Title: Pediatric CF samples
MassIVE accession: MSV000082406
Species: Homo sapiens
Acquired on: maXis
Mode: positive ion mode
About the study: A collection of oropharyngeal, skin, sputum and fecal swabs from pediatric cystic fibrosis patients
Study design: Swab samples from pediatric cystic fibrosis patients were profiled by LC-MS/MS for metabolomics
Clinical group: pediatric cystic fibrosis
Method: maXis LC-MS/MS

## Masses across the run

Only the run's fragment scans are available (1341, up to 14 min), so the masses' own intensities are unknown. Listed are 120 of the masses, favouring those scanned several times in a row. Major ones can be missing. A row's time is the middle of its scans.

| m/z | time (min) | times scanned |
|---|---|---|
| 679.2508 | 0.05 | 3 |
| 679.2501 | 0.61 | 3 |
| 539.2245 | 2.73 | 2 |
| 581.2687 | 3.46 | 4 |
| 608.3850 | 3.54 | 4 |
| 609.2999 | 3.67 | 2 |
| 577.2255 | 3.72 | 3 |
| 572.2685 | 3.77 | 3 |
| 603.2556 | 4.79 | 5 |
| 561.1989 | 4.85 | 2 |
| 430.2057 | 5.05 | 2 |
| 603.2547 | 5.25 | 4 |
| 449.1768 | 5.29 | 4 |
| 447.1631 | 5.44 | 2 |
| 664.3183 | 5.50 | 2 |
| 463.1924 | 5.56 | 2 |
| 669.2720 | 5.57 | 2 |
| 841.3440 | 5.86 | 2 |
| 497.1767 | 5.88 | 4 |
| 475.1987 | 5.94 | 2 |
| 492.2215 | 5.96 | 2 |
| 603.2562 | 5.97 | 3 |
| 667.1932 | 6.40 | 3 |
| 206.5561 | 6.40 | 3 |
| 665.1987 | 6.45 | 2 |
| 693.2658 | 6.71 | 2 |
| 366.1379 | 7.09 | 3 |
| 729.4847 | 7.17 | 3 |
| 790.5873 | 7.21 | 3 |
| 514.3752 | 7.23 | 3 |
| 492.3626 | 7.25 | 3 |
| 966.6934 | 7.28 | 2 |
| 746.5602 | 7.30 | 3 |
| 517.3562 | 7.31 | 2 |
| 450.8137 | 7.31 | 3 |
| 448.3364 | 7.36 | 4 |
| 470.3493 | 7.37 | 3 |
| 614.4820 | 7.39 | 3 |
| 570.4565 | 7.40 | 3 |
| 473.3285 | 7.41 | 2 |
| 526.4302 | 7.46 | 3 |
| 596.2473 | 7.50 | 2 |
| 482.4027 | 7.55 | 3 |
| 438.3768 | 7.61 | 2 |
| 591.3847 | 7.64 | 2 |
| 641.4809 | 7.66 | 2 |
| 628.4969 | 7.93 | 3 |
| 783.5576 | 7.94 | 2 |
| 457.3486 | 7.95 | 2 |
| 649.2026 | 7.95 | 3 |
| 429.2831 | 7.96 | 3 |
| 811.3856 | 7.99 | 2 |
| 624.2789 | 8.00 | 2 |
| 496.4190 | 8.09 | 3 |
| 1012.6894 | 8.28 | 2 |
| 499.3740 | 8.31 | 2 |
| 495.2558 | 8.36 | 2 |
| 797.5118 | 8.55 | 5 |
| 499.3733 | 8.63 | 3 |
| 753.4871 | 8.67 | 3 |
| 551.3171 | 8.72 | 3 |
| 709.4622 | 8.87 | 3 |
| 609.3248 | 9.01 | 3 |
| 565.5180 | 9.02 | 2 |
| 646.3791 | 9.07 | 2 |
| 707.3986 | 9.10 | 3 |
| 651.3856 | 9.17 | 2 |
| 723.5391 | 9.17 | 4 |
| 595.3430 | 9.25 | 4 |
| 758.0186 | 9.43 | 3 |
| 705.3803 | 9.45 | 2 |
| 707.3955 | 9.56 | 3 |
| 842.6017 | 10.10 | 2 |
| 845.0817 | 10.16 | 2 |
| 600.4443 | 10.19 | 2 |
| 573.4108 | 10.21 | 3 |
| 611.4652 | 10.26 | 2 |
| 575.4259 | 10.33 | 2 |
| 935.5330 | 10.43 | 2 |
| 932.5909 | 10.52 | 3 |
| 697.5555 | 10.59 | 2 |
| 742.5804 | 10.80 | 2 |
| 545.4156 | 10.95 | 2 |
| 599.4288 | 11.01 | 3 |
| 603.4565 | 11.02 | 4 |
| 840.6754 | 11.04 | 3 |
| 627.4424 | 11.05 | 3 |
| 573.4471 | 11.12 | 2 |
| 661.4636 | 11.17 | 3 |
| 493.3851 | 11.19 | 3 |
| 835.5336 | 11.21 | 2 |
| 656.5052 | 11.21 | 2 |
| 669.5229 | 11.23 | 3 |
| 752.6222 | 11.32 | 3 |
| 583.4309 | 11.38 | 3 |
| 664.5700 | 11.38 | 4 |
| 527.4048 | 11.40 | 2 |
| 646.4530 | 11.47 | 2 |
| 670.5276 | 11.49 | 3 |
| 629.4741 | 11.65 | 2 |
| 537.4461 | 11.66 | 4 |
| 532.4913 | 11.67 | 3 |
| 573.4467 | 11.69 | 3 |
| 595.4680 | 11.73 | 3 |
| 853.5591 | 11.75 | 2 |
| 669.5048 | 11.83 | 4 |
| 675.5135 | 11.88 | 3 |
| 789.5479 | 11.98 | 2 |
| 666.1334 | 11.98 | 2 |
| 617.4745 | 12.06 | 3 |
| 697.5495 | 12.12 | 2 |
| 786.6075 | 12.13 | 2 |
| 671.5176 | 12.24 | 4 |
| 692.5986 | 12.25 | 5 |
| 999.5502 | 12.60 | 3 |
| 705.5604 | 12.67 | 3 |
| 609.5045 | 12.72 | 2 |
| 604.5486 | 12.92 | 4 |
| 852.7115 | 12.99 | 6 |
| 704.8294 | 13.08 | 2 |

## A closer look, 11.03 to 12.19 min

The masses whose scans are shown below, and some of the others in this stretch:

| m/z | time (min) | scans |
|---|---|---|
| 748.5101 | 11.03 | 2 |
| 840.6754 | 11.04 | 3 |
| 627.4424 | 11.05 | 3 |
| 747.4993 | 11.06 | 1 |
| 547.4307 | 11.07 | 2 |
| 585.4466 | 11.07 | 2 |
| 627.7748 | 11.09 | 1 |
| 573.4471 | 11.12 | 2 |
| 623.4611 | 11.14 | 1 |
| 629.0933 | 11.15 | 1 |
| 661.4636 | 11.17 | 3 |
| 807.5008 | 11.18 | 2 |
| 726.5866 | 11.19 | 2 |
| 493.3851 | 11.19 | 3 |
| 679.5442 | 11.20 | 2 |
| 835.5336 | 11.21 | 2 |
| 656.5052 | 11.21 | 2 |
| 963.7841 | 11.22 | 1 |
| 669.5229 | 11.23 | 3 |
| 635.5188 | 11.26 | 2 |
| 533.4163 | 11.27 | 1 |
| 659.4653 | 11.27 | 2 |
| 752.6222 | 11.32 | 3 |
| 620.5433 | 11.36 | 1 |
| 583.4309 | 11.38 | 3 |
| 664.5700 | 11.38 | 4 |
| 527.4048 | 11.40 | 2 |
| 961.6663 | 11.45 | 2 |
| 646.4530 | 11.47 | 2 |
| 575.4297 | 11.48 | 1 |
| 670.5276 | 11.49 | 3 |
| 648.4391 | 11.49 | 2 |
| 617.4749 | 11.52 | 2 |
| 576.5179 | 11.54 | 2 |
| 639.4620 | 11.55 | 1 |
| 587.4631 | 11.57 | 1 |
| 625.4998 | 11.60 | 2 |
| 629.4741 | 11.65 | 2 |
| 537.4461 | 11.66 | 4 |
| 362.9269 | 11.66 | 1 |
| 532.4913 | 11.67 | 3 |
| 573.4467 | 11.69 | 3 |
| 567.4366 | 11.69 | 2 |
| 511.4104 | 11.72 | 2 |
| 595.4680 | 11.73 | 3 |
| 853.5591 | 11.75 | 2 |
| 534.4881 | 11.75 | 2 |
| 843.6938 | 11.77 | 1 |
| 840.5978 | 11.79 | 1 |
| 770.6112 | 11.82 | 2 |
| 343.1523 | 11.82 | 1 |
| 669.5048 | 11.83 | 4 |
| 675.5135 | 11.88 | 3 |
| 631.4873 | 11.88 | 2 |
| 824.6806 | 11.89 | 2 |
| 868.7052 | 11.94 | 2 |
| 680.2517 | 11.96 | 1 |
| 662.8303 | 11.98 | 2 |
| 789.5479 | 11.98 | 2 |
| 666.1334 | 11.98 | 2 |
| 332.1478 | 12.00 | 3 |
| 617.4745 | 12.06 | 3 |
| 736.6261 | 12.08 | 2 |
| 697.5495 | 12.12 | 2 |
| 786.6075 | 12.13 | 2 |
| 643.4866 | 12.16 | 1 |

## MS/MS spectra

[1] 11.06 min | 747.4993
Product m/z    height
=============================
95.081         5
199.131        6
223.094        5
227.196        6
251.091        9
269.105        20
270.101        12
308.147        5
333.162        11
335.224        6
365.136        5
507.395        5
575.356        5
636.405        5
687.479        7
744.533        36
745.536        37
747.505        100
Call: Mass differences fit C2H4O2 to 687.479.

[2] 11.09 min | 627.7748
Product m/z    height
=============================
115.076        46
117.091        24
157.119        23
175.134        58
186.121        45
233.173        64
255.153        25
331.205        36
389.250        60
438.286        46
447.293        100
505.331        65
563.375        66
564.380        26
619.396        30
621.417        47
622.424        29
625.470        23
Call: Low-mass fragments fit 117.091 C6H13O2+, 115.076 C6H11O2+.

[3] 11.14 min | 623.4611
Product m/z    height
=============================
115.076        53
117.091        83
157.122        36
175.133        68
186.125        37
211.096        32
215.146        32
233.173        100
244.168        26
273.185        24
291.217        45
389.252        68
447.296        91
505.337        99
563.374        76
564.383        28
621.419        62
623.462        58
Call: Tentative composition C38H64NaO5+. Another ion of the same compound would help confirm this. Much of the strong signal is not assigned to this ion.

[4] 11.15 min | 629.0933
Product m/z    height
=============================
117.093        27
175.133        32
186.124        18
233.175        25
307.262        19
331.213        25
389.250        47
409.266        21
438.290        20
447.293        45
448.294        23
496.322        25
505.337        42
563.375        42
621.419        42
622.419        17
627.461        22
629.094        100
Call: No annotation.

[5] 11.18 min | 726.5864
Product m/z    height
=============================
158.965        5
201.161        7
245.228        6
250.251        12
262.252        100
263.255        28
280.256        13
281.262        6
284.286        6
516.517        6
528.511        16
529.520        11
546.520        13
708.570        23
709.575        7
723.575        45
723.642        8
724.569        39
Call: Likely formula C42H79NO8 ([M+H]+, ion C42H80NO8+). Confidence 0.94.
Annotated peaks: 546.520 C36H68NO2+ (loss of C6H12O6); 529.520 C33H69O4+ (loss of C9H11NO4); 528.511 C36H66NO+ (loss of C6H14O7); 262.252 C18H32N+; 250.251 C17H32N+

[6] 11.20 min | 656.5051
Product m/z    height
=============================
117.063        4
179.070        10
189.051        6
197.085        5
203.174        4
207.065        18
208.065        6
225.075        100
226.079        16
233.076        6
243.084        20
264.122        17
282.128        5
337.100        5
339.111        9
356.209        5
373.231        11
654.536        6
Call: Tentative composition C37H70NO8+. This spectrum alone may not be enough to confirm it. Confidence 0.56.
Annotated peaks: 264.122 C14H18NO4+; 225.075 C11H13O5+; 207.065 C11H11O4+; 179.070 C10H11O3+

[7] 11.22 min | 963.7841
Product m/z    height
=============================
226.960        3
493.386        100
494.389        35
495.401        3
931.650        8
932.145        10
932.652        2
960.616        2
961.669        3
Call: Tentative composition C56H108NaO10+. Another ion of the same compound would help confirm this. Confidence 0.58.

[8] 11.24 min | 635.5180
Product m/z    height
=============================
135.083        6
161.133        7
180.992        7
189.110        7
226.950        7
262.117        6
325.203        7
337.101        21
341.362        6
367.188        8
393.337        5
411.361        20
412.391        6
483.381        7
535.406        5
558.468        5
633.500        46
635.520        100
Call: Low-mass fragments fit 161.133 C12H17+.

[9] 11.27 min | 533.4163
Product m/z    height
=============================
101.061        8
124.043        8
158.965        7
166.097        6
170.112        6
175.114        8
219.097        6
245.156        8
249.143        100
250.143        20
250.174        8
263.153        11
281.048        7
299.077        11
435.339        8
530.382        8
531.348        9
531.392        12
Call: Ion formula C31H58NaO5+; adduct and structure open. Another ion of the same compound would help confirm this. Much of the strong signal is not assigned to this ion.

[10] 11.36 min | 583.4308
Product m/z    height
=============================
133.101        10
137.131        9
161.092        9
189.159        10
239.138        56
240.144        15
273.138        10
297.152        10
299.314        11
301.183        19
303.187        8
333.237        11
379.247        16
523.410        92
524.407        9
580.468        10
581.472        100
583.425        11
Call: Mass differences fit C2H4O2 to 523.410. Low-mass fragments fit 133.101 C10H13+.

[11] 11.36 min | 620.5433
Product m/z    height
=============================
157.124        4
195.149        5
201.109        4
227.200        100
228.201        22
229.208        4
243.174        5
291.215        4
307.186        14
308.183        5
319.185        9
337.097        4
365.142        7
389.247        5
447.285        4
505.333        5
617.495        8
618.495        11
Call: Tentatively CCCCCCCCCCCCCOCCOCCOCCOCCOCCOC(=O)CCCCCCCCCCC or a related isomer (C35H70O7, [M+NH4]+). A better scan would help confirm this. Confidence 0.54.
Annotated peaks: 243.174 C17H23O+; 227.200 C14H27O2+

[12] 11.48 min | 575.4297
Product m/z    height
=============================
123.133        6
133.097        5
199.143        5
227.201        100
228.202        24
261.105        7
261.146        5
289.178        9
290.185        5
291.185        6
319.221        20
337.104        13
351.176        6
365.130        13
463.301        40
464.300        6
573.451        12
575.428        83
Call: Tentative composition C35H59O6+.

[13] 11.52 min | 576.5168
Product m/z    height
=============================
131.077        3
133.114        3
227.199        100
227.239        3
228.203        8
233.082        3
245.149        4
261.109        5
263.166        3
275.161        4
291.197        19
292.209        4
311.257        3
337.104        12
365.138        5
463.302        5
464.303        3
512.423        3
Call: Likely formula C33H66O6 ([M+NH4]+, ion C33H70NO6+). Confidence 0.90.
Annotated peaks: 227.199 C14H27O2+
Candidates for C33H66O6 [M+NH4]+, with the chance of each: 0.51 2-[2-[2-(2-tridecoxyethoxy)ethoxy]ethoxy]ethyl dodecanoate, CCCCCCCCCCCCCOCCOCCOCCOCCOC(=O)CCCCCCCCCCC; 0.49 something else

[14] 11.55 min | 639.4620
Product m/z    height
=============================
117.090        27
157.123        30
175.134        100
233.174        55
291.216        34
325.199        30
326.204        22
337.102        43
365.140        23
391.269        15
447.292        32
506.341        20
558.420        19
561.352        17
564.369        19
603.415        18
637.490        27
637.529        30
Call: Low-mass fragments fit 157.123 C9H17O2+.

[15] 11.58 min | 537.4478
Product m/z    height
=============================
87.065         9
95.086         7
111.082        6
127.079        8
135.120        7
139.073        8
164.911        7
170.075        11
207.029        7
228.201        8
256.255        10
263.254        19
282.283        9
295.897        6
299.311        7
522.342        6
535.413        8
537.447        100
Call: Ion formula C31H62NaO5+; adduct and structure open. Another ion of the same compound would help confirm this.

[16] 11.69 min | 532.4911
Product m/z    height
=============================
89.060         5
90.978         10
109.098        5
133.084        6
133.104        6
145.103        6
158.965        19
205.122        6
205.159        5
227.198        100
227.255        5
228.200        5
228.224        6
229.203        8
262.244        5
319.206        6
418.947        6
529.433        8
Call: Ion formula C31H66NO5+; adduct and structure open. A better scan would help confirm this. Much of the strong signal is not assigned to this ion.

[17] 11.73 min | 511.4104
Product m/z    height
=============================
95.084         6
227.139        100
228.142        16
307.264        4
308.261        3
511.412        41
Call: Candidate ion formulas, none certain: C29H55N2O5+ 0.13.

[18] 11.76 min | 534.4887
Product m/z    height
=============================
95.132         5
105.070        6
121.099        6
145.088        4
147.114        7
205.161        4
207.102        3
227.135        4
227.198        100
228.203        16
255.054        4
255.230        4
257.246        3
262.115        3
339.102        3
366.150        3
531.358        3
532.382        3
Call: Tentative composition C31H66NO5+. The selected precursor is its M+2 isotope peak.

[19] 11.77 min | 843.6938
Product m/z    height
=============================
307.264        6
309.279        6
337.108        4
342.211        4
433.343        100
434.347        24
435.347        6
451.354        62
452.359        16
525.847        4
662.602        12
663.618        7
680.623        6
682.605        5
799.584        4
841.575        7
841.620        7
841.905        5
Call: Tentative composition C58H92NaO2+. Confidence 0.85.
Annotated peaks: 433.343 C29H46NaO+; 309.279 C20H37O2+; 307.264 C20H35O2+

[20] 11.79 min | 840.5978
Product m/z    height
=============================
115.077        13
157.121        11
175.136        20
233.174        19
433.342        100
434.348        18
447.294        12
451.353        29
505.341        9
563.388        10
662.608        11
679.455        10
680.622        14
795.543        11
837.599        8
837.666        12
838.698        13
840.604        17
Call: Mass differences fit C2H7N to 795.543.

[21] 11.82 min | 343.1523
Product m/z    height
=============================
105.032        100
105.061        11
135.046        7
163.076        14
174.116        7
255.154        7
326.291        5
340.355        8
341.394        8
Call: Tentatively Di(propylene glycol) dibenzoate, CC(COCC(C)OC(=O)c1ccccc1)OC(=O)c1ccccc1 (C20H22O5, [M+H]+). Confidence 0.57.
Annotated peaks: 105.032 C7H5O+
Candidates for C20H22O5 [M+H]+, with the chance of each: 0.57 Di(propylene glycol) dibenzoate, CC(COCC(C)OC(=O)c1ccccc1)OC(=O)c1ccccc1; 0.07 2-(2-benzoyloxypropoxy)propyl benzoate, CC(COC(=O)c1ccccc1)OCC(C)OC(=O)c1ccccc1; 0.06 3-(2-benzoyloxypropoxy)propyl benzoate, CC(COCCCOC(=O)c1ccccc1)OC(=O)c1ccccc1; 0.30 something else

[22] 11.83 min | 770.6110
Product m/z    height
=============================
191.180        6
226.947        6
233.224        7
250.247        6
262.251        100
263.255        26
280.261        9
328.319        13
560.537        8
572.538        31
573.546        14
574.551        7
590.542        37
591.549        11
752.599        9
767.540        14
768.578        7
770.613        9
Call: Lipid HexCer 38:2;O3 (C44H83NO9, [M+H]+); chains and positions are not fixed. Confidence 0.95.
Annotated peaks: 770.613 precursor; 752.599 C44H82NO8+ (loss of H2O); 590.542 C42H70O+•; 572.538 C38H70NO2+ (loss of C6H14O7); 560.537 C37H70NO2+; 328.319 C20H42NO2+; 262.251 C18H32N+

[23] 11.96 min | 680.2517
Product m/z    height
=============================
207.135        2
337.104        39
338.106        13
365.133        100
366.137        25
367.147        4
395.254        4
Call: Candidate ion formulas, none certain: C30H43NNaO15+ 0.10.

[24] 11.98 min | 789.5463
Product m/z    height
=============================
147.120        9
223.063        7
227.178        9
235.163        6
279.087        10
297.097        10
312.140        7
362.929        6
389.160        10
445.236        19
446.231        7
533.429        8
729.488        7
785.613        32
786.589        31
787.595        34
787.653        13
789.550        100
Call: No annotation.

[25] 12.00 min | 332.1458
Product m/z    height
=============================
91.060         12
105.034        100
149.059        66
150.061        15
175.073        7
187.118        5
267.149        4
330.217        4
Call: Likely Diethylene glycol dibenzoate, O=C(OCCOCCOC(=O)c1ccccc1)c1ccccc1 or a close isomer (C18H18O5, [M+NH4]+). Confidence 0.82.
Annotated peaks: 149.059 C9H9O2+ (loss of C9H13NO3); 105.034 C7H5O+
Candidates for C18H18O5 [M+NH4]+, with the chance of each: 0.39 Diethylene glycol dibenzoate, O=C(OCCOCCOC(=O)c1ccccc1)c1ccccc1; 0.61 something else

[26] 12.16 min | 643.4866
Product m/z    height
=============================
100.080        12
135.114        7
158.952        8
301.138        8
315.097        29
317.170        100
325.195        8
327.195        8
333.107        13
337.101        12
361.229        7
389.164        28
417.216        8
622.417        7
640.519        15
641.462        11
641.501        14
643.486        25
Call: Candidate ion formulas, none certain: C35H67N2O8+ 0.15.

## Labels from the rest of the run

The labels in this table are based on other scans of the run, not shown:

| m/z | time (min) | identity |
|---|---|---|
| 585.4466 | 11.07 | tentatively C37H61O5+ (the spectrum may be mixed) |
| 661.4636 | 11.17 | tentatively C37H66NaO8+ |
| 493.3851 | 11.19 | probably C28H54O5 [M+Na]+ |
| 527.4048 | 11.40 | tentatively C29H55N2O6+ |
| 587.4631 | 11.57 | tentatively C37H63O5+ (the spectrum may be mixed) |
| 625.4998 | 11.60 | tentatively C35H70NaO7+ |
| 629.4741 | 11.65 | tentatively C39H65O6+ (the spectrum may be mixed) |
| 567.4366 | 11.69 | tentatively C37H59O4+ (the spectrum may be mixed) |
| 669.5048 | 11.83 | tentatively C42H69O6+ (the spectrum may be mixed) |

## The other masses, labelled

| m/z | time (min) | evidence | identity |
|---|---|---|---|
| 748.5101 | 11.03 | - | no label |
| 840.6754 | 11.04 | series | likely an ethoxylated polymer, one of a series with steps of C2H4O |
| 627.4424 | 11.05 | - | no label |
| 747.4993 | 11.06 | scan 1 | no label |
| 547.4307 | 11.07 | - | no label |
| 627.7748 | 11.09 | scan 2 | no label |
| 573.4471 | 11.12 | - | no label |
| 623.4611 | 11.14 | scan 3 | tentatively C38H64NaO5+ (the spectrum may be mixed) |
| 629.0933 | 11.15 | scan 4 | no label |
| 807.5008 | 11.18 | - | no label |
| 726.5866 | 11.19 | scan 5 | probably C42H79NO8 [M+H]+ |
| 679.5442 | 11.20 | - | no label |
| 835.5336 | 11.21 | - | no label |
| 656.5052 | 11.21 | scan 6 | tentatively C37H70NO8+ |
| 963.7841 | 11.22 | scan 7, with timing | probably [2M+Na]+ of the molecule that gives 493.3851 (C28H54O5) |
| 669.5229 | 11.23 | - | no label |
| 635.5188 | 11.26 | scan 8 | no label |
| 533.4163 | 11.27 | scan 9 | probably C31H58NaO5+ (the spectrum may be mixed) |
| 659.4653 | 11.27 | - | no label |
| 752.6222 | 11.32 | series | likely an ethoxylated polymer, one of a series with steps of C2H4O |
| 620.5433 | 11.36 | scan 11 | tentatively CCCCCCCCCCCCCOCCOCCOCCOCCOCCOC(=O)CCCCCCCCCCC or an isomer, C35H70O7 [M+NH4]+, usually a lab contaminant |
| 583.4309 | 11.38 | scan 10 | no label |
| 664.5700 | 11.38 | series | likely an ethoxylated polymer, one of a series with steps of C2H4O |
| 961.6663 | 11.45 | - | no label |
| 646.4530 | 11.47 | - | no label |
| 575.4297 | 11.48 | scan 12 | tentatively C35H59O6+ |
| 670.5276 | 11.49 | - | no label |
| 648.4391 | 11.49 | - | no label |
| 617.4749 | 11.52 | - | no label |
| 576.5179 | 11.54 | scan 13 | probably C33H66O6 [M+NH4]+, in a PEG-type series, so probably a contaminant |
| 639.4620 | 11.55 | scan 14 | no label |
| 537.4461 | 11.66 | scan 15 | probably C31H62NaO5+ |
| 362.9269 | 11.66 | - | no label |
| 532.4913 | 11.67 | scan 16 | probably C31H66NO5+ (the spectrum may be mixed), in a PEG-type series, so probably a contaminant |
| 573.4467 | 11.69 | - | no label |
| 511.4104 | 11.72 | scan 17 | no label |
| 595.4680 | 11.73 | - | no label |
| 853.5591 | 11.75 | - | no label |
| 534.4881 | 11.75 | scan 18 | perhaps an isotope peak of C31H66NO5+ |
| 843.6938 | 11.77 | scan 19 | tentatively C58H92NaO2+ |
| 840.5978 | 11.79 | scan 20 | no label |
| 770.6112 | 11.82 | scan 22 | HexCer 38:2;O3, C44H83NO9 [M+H]+ |
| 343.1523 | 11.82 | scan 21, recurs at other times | tentatively Di(propylene glycol) dibenzoate, C20H22O5 [M+H]+, usually a lab contaminant (perhaps background, or a peak's tail) |
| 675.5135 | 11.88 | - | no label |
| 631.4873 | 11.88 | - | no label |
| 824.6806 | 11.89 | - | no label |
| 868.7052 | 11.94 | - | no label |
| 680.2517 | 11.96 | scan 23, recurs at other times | no label (perhaps background, or a peak's tail) |
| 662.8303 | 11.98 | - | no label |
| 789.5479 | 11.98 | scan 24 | no label |
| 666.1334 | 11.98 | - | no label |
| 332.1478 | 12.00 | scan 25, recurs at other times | likely Diethylene glycol dibenzoate or an isomer, C18H18O5 [M+NH4]+, usually a lab contaminant (perhaps background, or a peak's tail) |
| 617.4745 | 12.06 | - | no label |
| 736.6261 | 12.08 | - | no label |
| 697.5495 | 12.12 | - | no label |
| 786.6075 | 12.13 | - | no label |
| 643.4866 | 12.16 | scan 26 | no label |

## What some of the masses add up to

- At 11.19 min, 2 masses probably come from one molecule, C28H54O5: 493.3851 [M+Na]+ and 963.7841 [2M+Na]+.